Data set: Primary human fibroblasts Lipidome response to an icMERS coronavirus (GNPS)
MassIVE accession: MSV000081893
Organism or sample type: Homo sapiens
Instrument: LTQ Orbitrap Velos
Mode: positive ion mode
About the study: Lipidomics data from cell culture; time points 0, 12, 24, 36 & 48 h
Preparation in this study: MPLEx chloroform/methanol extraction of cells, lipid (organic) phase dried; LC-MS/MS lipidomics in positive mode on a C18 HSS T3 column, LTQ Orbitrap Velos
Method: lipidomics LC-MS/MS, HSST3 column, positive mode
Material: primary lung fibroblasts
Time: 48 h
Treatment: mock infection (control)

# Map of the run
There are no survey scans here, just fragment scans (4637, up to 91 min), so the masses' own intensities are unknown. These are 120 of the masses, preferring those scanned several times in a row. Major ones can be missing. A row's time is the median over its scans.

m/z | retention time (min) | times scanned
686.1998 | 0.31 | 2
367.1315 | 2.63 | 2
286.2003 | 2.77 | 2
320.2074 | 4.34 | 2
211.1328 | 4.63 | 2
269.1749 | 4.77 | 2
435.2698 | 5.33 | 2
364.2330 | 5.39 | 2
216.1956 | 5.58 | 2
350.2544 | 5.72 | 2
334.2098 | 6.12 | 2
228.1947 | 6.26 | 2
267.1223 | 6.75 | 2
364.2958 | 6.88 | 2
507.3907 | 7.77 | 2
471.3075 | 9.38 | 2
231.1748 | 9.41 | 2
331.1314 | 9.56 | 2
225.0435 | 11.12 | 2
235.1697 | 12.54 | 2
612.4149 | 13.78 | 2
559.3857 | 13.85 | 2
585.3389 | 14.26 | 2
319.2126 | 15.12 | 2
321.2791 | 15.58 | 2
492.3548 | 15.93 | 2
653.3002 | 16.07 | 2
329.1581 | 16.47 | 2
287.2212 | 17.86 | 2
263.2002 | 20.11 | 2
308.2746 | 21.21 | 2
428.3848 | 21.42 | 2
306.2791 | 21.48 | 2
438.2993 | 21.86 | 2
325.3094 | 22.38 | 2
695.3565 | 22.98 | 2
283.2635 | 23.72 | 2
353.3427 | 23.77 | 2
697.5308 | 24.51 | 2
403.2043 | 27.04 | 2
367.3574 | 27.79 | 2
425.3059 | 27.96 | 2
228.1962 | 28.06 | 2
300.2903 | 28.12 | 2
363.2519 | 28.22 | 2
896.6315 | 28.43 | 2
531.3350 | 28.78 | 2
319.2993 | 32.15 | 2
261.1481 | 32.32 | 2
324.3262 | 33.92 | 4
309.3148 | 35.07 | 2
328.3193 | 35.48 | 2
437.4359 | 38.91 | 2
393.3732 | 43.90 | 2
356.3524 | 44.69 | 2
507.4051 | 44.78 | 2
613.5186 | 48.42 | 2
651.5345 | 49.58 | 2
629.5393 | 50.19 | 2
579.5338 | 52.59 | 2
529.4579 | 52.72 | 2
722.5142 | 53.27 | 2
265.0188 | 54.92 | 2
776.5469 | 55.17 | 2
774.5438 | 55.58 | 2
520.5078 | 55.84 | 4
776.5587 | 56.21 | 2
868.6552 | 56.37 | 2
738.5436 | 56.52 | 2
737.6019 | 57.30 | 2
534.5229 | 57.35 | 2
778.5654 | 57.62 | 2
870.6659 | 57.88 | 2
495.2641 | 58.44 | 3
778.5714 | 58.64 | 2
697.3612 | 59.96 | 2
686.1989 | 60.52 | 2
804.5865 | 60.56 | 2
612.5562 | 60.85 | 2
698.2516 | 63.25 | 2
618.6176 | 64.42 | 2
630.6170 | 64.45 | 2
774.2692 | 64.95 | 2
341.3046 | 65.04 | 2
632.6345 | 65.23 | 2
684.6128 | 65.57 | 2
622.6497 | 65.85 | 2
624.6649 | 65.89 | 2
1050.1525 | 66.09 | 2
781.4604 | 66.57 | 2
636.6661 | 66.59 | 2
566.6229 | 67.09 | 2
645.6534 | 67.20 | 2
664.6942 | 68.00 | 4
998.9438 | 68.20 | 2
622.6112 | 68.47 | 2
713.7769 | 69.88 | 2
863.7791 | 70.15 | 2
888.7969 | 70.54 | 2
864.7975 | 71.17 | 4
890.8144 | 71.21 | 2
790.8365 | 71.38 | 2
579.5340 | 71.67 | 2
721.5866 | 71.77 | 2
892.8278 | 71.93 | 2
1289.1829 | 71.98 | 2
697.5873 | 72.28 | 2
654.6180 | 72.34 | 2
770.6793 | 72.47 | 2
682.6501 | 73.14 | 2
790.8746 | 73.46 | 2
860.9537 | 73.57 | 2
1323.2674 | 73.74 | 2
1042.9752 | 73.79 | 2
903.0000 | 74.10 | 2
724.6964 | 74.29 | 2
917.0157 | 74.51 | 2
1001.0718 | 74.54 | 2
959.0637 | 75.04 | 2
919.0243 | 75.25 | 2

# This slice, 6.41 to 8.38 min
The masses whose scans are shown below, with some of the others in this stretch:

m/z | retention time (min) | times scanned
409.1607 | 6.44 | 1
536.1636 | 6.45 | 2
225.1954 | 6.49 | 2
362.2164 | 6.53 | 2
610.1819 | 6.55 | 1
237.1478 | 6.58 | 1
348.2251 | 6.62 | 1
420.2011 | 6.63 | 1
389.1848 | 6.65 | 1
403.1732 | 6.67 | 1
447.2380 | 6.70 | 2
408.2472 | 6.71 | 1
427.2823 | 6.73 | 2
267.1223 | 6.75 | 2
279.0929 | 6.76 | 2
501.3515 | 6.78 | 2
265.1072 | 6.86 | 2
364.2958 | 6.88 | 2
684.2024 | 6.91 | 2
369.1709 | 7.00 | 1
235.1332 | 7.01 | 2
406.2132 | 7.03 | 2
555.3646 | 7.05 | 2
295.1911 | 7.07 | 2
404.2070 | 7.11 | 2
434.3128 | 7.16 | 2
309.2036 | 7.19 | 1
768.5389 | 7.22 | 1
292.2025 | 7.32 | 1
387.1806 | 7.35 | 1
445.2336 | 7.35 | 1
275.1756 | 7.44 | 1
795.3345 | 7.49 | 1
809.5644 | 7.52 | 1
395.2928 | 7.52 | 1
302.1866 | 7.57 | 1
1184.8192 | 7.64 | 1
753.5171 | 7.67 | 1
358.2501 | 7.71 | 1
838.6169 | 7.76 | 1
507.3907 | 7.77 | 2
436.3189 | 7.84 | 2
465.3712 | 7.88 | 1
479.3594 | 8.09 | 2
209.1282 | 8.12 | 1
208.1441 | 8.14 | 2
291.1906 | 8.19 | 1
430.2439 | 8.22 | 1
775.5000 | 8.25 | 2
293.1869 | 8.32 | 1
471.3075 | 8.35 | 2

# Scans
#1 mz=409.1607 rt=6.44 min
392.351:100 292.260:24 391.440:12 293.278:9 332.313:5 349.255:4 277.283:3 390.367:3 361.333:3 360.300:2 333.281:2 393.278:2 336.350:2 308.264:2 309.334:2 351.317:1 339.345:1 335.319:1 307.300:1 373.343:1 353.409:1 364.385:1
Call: Best ion formula, uncertain: C22H26NaO6+. This ion alone may not settle the call. Some main peaks are unassigned, so the spectrum may be mixed.

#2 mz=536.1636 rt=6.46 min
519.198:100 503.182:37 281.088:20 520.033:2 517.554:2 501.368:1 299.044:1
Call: Likely siloxane background ion. This scan alone may not settle the call. Estimated probability 0.93.

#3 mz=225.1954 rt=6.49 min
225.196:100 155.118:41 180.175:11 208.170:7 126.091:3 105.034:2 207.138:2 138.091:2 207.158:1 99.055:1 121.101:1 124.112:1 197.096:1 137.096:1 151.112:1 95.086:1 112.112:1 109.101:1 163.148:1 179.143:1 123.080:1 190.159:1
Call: Likely formula C13H24N2O ([M+H]+, ion C13H25N2O+). Estimated probability 0.81.
Fragment ions: 105.034: C7H5O+; 126.091: C7H12NO+ (C6H13N lost); 155.118: C8H15N2O+ (C5H10 lost); 180.175: C12H22N+ (CH3NO lost); 208.170: C13H22NO+ (NH3 lost); 225.196: C13H25N2O+ (precursor)

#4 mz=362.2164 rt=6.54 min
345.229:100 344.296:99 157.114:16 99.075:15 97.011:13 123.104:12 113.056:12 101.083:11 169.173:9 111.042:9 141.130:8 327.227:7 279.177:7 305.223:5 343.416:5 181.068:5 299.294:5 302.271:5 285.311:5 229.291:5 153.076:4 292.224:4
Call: Best ion formula, uncertain: C17H32NO7+. This scan alone may not settle the call. Some main peaks are unassigned, so the spectrum may be mixed.

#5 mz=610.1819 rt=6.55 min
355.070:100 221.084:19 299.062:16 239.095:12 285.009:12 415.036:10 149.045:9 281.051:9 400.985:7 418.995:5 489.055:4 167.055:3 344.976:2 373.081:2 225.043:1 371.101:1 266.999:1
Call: Likely siloxane background ion. Estimated probability 0.95.

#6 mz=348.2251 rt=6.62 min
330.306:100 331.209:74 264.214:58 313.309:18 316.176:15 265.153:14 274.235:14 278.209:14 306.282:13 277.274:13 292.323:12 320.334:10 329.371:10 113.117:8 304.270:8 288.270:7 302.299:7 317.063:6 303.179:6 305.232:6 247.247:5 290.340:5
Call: Best ion formula, uncertain: C19H30N3O3+. This scan alone may not settle the call.

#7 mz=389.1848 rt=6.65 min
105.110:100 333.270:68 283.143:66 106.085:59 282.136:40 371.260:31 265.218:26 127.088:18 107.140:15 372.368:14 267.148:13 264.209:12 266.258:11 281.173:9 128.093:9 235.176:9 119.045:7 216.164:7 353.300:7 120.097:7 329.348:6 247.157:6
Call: Low-mass fragments fit 127.088 C6H11N2O+, 106.085 C4H12NO2+.

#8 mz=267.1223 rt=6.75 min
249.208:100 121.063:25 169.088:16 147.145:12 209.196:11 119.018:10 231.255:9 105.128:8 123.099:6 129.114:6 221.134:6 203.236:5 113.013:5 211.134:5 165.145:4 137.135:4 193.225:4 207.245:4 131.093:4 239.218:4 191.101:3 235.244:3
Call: Best ion formula, uncertain: C14H19O5+. This scan alone may not settle the call. Some main peaks are unassigned, so the spectrum may be mixed.

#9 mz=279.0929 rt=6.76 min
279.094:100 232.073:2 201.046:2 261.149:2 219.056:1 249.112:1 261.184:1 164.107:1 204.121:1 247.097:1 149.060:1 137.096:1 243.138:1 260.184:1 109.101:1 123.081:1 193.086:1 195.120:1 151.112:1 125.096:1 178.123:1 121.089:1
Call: Best ion formula, uncertain: C18H16OP+. This scan alone may not settle the call.

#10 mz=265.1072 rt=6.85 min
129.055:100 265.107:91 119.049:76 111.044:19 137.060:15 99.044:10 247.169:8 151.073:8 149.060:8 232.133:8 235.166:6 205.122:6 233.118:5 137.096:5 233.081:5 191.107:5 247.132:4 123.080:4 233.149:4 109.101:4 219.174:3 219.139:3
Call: Best ion formula, uncertain: C14H17O5+. Estimated probability 0.65.
Possible structures for C14H16O5 [M+H]+ (probability): Cc1ccc(C(=O)OC2COC3C(O)COC23)cc1 (0.23); Cc1ccccc1C(=O)OC1COC2C(O)COC12 (in silico) (0.03); other (0.74)
Fragment ions: 99.044: C5H7O2+; 111.044: C6H7O2+; 119.049: C8H7O+; 129.055: C6H9O3+; 137.060: C8H9O2+; 137.096: C9H13O+; 149.060: C9H9O2+; 191.107: C12H15O2+ (C2H2O3 lost); 233.081: C13H13O4+ (CH4O lost); 265.107: C14H17O5+ (precursor)

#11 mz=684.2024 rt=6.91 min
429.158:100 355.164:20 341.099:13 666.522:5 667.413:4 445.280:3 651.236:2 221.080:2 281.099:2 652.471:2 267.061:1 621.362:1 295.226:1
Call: Likely siloxane background ion. This scan alone may not settle the call. Estimated probability 0.93.

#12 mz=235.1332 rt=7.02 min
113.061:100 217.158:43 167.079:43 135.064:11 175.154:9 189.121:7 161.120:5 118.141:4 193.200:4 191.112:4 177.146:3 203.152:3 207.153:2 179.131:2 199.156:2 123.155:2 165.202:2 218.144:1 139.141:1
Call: Likely formula C14H18O3 ([M+H]+, ion C14H19O3+). This scan alone may not settle the call. Estimated probability 0.82.
Fragment ions: 113.061: C6H9O2+

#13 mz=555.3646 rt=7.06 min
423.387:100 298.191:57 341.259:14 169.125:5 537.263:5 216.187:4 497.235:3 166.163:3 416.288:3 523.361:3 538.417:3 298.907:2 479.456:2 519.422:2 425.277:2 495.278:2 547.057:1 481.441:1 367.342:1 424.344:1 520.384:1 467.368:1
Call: Likely formula C29H50N2O8 ([M+H]+, ion C29H51N2O8+). This scan alone may not settle the call. Estimated probability 0.72.
Fragment ions: 423.387: C27H51O3+

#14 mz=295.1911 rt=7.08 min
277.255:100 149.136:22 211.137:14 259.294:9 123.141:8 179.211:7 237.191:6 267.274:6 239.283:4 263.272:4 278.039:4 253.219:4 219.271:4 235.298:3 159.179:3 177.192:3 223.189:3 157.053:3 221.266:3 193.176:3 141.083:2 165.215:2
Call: Composition C17H27O4+; not identified further. This scan alone may not settle the call. Some main peaks are unassigned, so the spectrum may be mixed.

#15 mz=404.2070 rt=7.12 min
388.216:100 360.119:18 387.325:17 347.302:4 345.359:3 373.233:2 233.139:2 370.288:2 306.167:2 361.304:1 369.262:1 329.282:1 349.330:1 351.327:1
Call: Composition C22H30NO6+; not identified further. This scan alone may not settle the call. Some main peaks are unassigned, so the spectrum may be mixed.

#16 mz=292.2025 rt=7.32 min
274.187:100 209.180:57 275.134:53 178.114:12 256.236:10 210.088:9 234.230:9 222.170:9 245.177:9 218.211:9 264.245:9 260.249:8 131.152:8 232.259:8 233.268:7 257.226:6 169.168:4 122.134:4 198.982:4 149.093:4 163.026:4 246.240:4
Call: Best ion formula, uncertain: C16H26N3O2+. This scan alone may not settle the call.

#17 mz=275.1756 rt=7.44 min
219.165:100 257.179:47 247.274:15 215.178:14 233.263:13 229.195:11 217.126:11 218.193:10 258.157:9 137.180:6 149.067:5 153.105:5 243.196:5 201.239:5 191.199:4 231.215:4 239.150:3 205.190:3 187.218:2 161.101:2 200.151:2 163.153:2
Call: Best ion formula, uncertain: C16H23N2O2+. This ion alone may not settle the call.

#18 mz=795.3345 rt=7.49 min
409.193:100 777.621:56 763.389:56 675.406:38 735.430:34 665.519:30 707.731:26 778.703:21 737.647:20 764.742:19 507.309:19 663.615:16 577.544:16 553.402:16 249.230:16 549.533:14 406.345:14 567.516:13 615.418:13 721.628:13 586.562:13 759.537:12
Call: Best ion formula, uncertain: C44H52NaO12+. This ion alone may not settle the call. Some main peaks are unassigned, so the spectrum may be mixed.

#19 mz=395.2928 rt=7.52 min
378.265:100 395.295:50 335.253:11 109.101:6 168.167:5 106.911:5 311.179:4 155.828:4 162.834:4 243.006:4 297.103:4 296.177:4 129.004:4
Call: Best ion formula, uncertain: C23H35N6+. This scan alone may not settle the call. Estimated probability 0.68.
Fragment ions: 109.101: C8H13+; 378.265: C23H32N5+ (NH3 lost); 395.295: C23H35N6+ (precursor)

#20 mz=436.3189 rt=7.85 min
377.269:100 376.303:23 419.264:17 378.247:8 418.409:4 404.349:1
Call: Tentative formulas, best first: C29H42NO2+ 0.43.

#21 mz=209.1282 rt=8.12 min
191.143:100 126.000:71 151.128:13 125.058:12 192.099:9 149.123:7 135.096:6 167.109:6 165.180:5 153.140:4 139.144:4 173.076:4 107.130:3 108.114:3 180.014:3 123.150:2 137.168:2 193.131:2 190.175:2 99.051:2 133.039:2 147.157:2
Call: Composition C11H17N2O2+; not identified further. This scan alone may not settle the call. Some main peaks are unassigned, so the spectrum may be mixed.

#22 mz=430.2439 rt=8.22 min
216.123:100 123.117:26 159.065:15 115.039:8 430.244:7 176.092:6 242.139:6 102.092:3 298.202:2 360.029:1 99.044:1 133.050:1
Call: Likely COC(=O)CCC(=O)OCCN1C(C)(C)CC(OC(=O)CCC(=O)OC)CC1(C)C (C21H35NO8, [M+H]+). Estimated probability 0.77.
Possible structures for C21H35NO8 [M+H]+ (probability): COC(=O)CCC(=O)OCCN1C(C)(C)CC(OC(=O)CCC(=O)OC)CC1(C)C (0.77); other (0.23)
Fragment ions: 115.039: C5H7O3+ (piece *C(=O)CCC(=O)OC); 123.117: C9H15+; 159.065: C7H11O4+ (piece *CCOC(=O)CCC(=O)OC); 176.092: C7H14NO4+; 216.123: C10H18NO4+; 242.139: C12H20NO4+; 430.244: C21H36NO8+ (precursor)

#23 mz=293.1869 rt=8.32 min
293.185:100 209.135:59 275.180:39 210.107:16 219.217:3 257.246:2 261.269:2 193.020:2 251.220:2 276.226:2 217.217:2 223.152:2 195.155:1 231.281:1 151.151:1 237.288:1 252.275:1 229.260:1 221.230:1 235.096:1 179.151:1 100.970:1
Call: Best ion formula, uncertain: C16H25N2O3+. This scan alone may not settle the call.

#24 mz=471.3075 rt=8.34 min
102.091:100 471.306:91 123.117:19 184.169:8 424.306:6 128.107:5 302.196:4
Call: Likely formula C24H42N2O7 ([M+H]+, ion C24H43N2O7+). Estimated probability 0.79.
Fragment ions: 102.091: C5H12NO+; 123.117: C9H15+; 128.107: C7H14NO+; 184.169: C11H22NO+; 471.306: C24H43N2O7+ (precursor)

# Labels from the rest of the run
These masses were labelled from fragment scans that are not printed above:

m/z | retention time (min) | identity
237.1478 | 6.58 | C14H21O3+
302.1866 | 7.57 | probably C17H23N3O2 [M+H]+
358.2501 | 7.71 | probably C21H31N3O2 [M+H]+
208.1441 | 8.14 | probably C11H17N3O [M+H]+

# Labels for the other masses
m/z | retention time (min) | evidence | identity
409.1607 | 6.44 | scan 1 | tentatively C22H26NaO6+ (the spectrum may be mixed)
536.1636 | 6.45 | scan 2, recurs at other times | probably a siloxane background ion (perhaps background, or a peak's tail)
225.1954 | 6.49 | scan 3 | probably C13H24N2O [M+H]+
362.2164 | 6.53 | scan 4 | tentatively C17H32NO7+ (the spectrum may be mixed)
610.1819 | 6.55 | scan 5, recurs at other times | probably a siloxane background ion (perhaps background, or a peak's tail)
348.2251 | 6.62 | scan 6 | tentatively C19H30N3O3+
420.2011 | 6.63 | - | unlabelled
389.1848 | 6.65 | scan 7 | unlabelled
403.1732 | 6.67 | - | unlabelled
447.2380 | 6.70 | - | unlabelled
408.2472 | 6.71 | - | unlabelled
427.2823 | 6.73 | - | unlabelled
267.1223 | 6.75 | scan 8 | tentatively C14H19O5+ (the spectrum may be mixed)
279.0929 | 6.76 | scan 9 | tentatively C18H16OP+
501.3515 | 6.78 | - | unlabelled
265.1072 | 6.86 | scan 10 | tentatively C14H17O5+
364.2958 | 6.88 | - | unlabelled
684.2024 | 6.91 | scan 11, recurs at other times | probably a siloxane background ion (perhaps background, or a peak's tail)
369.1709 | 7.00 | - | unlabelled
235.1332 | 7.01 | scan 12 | probably C14H18O3 [M+H]+
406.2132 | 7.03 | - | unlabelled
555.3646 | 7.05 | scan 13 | probably C29H50N2O8 [M+H]+
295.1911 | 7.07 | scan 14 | probably C17H27O4+ (the spectrum may be mixed)
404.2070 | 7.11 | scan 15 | probably C22H30NO6+ (the spectrum may be mixed)
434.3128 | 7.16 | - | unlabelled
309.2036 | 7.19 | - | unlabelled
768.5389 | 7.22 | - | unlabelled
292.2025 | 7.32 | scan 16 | tentatively C16H26N3O2+
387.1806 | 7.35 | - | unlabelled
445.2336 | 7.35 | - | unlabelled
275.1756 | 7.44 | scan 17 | tentatively C16H23N2O2+
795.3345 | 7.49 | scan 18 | tentatively C44H52NaO12+ (the spectrum may be mixed)
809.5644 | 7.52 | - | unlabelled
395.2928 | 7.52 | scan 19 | tentatively C23H35N6+
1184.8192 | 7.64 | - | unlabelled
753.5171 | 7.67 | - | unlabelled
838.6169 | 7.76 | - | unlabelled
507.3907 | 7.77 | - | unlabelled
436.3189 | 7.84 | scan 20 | unlabelled
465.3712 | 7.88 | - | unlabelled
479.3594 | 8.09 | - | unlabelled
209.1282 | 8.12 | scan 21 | probably C11H17N2O2+ (the spectrum may be mixed)
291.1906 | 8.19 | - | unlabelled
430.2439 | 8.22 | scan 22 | likely COC(=O)CCC(=O)OCCN1C(C)(C)CC(OC(=O)CCC(=O)OC)CC1(C)C, C21H35NO8 [M+H]+, usually a lab contaminant
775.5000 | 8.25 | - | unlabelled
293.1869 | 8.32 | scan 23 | tentatively C16H25N2O3+
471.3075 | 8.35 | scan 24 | probably C24H42N2O7 [M+H]+